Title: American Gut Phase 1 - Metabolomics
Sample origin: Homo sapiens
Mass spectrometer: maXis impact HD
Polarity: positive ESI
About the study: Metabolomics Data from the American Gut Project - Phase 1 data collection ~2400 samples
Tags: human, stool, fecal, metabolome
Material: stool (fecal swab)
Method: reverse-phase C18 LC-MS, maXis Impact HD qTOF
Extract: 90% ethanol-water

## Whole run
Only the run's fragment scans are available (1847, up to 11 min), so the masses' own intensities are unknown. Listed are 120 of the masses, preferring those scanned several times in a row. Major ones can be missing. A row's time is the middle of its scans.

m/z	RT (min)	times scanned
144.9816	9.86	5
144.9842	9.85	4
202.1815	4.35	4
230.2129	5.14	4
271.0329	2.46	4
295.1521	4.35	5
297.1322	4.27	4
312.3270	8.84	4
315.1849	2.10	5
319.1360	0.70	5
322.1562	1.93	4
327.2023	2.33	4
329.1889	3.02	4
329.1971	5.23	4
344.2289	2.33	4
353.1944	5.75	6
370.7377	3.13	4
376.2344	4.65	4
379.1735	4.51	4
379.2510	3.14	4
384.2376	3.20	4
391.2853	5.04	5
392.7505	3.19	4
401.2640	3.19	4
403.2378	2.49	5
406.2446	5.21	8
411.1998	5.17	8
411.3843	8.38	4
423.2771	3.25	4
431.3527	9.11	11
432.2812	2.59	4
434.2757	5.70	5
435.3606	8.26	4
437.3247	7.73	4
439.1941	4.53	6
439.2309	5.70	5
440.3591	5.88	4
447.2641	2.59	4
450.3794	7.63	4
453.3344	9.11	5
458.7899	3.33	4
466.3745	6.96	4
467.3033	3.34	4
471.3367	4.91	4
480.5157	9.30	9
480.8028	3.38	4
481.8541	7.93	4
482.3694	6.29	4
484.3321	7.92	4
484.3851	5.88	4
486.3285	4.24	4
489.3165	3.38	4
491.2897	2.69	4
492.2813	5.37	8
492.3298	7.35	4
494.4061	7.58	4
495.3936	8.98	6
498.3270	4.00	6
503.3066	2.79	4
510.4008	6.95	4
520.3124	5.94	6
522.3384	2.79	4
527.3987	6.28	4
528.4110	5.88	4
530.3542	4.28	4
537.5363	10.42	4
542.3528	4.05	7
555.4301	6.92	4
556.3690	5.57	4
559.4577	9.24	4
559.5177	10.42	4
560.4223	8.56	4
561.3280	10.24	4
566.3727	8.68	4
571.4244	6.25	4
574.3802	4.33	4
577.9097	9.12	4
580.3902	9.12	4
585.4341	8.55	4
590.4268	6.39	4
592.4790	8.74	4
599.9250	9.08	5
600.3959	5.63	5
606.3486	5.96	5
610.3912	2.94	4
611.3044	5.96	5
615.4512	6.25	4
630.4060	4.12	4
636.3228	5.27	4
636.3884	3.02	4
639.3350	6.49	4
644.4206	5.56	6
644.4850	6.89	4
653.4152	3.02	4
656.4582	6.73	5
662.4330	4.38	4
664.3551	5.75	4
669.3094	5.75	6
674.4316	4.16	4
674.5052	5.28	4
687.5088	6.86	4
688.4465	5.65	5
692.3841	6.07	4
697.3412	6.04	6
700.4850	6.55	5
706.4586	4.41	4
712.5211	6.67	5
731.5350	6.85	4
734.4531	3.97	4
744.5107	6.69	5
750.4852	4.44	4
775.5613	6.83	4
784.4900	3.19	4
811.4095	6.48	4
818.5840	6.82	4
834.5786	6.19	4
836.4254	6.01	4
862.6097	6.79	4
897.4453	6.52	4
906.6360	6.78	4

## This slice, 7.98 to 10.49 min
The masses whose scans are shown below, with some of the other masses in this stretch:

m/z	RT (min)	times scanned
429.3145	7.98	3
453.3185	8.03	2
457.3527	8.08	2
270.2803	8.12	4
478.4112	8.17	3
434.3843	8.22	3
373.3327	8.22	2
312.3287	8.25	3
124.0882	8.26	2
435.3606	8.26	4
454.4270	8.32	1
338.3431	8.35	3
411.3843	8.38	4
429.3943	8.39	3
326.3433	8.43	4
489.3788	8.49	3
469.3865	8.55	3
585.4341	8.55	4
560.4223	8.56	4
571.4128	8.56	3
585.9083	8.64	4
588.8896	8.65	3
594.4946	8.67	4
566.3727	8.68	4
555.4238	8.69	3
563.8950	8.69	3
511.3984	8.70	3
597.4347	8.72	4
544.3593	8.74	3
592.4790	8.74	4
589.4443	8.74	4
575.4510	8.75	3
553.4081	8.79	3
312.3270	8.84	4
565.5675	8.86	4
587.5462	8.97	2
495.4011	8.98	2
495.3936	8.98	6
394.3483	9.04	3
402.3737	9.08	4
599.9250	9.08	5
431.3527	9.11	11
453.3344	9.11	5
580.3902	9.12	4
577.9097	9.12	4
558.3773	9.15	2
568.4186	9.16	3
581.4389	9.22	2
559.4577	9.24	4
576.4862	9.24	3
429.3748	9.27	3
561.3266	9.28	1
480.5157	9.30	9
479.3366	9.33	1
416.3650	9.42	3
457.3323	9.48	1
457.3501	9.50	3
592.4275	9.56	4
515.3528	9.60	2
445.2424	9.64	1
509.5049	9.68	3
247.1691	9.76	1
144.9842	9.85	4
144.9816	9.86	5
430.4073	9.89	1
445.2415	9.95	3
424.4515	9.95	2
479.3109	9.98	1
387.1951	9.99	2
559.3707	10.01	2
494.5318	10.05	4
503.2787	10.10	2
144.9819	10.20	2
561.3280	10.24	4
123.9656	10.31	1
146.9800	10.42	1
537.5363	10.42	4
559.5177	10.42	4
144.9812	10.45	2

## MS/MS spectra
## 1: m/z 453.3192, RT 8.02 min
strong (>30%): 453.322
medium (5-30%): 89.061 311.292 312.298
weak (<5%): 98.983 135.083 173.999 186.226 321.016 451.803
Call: Tentative composition C26H45O6+. A better scan would help confirm this.

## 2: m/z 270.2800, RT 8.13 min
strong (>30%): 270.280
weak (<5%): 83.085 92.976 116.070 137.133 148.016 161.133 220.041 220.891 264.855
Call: Tentative composition C17H36NO+. A better scan would help confirm this.

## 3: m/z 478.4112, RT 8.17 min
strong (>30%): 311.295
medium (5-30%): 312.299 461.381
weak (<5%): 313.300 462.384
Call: Composition C26H56NO6+; not identified further. Much of the strong signal is not assigned to this ion.

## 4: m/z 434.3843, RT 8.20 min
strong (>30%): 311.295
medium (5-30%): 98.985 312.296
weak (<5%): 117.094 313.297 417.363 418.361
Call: Composition C24H52NO5+; not identified further. Much of the strong signal is not assigned to this ion.

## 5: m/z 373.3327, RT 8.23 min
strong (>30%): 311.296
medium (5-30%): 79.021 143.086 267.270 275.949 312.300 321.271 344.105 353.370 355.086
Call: Tentative composition C22H45O4+. A better scan would help confirm this.

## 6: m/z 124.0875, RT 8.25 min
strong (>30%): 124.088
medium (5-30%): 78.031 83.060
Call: Tentative composition C6H10N3+. A better scan would help confirm this. (p = 0.66).
Peak assignments: 124.088 C6H10N3+ precursor; 83.060 C4H7N2+ (C2H3N lost)

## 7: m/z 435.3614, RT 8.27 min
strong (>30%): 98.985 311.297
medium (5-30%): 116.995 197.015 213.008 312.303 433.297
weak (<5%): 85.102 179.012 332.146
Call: Composition C24H52O4P+; not identified further. A better scan would help confirm this.

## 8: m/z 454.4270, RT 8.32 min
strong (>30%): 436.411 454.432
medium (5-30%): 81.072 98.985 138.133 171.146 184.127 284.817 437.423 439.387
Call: Tentative composition C28H56NO3+.

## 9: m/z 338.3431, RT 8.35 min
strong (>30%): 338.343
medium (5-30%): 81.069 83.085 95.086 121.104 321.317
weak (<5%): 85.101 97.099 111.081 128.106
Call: Tentative composition C22H44NO+.

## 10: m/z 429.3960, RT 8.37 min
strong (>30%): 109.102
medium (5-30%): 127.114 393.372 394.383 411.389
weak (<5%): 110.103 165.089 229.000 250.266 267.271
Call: Composition C26H53O4+; not identified further. A better scan would help confirm this. (p = 0.91).
Peak assignments: 393.372 C26H49O2+ (2 H2O lost); 109.102 C8H13+

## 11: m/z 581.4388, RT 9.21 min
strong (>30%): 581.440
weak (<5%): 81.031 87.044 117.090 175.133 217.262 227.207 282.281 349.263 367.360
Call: Tentative composition C32H62NaO7+. This ion alone may not settle the call.

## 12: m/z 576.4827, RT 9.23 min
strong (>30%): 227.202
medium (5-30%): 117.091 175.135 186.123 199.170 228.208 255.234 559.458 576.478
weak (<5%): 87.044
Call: Tentative composition C32H66NO7+. This ion alone may not settle the call.

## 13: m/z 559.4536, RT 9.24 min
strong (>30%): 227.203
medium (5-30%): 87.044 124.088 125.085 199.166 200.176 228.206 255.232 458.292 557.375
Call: Composition C32H63O7+; not identified further. A better scan would help confirm this. Much of the strong signal is not assigned to this ion.

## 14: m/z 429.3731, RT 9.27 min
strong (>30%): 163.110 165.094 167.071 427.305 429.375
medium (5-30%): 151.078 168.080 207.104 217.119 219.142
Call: Tentative composition C29H49O2+. A better scan would help confirm this. Much of the strong signal is not assigned to this ion.

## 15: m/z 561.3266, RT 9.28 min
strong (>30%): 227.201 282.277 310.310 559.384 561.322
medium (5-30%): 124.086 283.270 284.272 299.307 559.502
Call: Low-mass fragments fit 124.086 C6H10N3+.

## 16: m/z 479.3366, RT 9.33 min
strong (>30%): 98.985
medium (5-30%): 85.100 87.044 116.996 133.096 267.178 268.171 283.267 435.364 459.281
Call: Low-mass fragments fit 87.044 C4H7O2+.

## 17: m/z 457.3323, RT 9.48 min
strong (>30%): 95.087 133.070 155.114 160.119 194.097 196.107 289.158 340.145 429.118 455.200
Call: Tentative composition C29H45O4+. A better scan would help confirm this.

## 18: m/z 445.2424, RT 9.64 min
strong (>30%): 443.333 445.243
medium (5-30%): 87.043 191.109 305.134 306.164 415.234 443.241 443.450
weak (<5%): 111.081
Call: Low-mass fragments fit 111.081 C7H11O+, 87.043 C4H7O2+.

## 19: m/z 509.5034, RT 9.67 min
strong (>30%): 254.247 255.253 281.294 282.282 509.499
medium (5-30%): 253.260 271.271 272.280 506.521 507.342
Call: Tentative composition C32H65N2O2+.

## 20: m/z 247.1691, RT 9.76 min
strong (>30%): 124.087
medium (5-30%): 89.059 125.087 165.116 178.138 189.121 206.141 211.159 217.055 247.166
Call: Composition C16H23O2+; not identified further. A better scan would help confirm this.

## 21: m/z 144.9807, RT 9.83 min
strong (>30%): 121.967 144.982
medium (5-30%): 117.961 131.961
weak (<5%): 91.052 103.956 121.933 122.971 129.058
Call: Likely inorganic or metal-containing ion. (p = 0.80)

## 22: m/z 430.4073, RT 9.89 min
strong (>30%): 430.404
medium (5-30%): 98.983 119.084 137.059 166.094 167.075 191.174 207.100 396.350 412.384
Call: Tentative composition C29H52NO+. A better scan would help confirm this.

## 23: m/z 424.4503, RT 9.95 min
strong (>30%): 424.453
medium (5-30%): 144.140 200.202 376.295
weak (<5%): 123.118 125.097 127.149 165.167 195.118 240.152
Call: Tentative composition C28H58NO+. A better scan would help confirm this.

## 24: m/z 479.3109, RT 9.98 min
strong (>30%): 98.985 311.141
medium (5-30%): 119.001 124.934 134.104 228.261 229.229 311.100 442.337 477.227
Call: Tentative composition C24H48O7P+. A better scan would help confirm this.

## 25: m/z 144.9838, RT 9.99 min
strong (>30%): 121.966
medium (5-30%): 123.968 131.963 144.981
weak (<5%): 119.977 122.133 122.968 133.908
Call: Likely inorganic or metal-containing ion. (p = 0.80)

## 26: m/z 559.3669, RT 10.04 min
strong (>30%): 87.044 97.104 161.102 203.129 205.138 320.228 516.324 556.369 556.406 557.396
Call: Low-mass fragments fit 87.044 C4H7O2+.

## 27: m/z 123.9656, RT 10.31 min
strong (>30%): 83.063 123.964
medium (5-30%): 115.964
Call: Likely inorganic or metal-containing ion. A better scan would help confirm this. (p = 0.66)

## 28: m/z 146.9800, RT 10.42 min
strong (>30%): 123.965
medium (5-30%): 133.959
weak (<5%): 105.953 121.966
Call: Likely inorganic or metal-containing ion. (p = 0.80)

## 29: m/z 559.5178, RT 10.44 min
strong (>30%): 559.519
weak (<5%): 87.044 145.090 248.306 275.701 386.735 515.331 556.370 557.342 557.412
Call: Tentative composition C34H68N2NaO2+. This ion alone may not settle the call.

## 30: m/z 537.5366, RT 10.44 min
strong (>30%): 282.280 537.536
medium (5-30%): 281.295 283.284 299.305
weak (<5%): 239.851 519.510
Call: Tentatively N-[2-(hexadecanoylamino)ethyl]hexadecanamide, CCCCCCCCCCCCCCCC(=O)NCCNC(=O)CCCCCCCCCCCCCCC or a related isomer (C34H68N2O2, [M+H]+). (p = 0.63). Class: Fatty Acyls. A better scan would help confirm this.
Peak assignments: 537.536 C34H69N2O2+ precursor; 299.305 C18H39N2O+; 282.280 C18H36NO+; 281.295 C18H37N2+

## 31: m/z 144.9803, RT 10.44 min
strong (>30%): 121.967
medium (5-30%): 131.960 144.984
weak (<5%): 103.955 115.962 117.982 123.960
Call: Likely inorganic or metal-containing ion. (p = 0.80)

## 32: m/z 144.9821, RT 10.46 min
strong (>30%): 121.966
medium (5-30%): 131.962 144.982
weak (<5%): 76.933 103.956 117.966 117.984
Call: Likely inorganic or metal-containing ion. (p = 0.80)

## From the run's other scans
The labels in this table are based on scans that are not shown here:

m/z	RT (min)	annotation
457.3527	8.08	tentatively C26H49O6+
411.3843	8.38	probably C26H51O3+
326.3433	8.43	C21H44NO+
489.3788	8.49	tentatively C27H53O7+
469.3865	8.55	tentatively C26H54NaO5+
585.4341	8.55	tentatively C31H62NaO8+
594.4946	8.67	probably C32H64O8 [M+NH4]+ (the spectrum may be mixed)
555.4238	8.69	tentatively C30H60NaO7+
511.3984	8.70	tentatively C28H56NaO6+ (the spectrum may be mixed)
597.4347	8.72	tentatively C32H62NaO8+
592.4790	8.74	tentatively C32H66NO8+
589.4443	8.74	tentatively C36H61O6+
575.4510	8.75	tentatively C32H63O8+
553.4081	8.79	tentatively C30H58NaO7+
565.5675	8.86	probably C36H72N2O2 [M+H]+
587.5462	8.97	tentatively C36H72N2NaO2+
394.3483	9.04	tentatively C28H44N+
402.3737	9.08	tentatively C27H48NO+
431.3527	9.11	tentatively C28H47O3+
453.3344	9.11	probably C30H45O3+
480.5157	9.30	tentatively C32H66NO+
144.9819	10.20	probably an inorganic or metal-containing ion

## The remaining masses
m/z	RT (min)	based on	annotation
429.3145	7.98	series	likely a PEG-type polymer or detergent, one of a series with steps of C2H4O
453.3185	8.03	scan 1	tentatively C26H45O6+
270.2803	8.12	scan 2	tentatively C17H36NO+
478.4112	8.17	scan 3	probably C26H56NO6+ (the spectrum may be mixed)
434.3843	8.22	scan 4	probably C24H52NO5+ (the spectrum may be mixed)
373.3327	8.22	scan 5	tentatively C22H45O4+
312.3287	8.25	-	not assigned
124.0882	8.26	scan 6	tentatively C6H10N3+
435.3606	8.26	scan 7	probably C24H52O4P+
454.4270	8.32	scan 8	tentatively C28H56NO3+
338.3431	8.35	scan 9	tentatively C22H44NO+
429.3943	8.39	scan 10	probably C26H53O4+
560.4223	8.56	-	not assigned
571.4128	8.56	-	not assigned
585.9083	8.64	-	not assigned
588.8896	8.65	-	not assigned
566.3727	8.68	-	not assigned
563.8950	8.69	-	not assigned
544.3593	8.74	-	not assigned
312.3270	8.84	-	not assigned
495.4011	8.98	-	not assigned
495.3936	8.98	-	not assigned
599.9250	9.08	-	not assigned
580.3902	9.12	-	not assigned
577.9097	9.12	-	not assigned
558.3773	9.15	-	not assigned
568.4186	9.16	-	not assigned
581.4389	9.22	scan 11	tentatively C32H62NaO7+
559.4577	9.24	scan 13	probably C32H63O7+ (the spectrum may be mixed)
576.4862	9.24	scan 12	tentatively C32H66NO7+
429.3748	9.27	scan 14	tentatively C29H49O2+ (the spectrum may be mixed)
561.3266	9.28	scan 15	not assigned
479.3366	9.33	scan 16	not assigned
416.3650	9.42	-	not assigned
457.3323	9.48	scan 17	tentatively C29H45O4+
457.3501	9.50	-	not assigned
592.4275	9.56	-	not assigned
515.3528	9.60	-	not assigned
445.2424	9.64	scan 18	not assigned
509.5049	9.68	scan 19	tentatively C32H65N2O2+
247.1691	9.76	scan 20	probably C16H23O2+
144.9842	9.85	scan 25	probably an inorganic or metal-containing ion
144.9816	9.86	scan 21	probably an inorganic or metal-containing ion
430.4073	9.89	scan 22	tentatively C29H52NO+
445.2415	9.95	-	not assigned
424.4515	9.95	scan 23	tentatively C28H58NO+
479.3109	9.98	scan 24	tentatively C24H48O7P+
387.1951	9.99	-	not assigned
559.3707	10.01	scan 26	not assigned
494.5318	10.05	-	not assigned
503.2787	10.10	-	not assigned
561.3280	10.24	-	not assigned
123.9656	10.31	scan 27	probably an inorganic or metal-containing ion
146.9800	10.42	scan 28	probably an inorganic or metal-containing ion
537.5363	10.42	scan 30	tentatively N-[2-(hexadecanoylamino)ethyl]hexadecanamide or an isomer, C34H68N2O2 [M+H]+, usually a lab contaminant
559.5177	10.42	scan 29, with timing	probably [M+Na]+ of the molecule that gives 537.5363 (tentatively N-[2-(hexadecanoylamino)ethyl]hexadecanamide or an isomer), usually a lab contaminant
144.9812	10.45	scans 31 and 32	probably an inorganic or metal-containing ion

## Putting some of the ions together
- At 10.42 min, 2 masses probably come from one molecule, tentatively N-[2-(hexadecanoylamino)ethyl]hexadecanamide or an isomer (C34H68N2O2), usually a lab contaminant: 537.5363 [M+H]+ and 559.5177 [M+Na]+.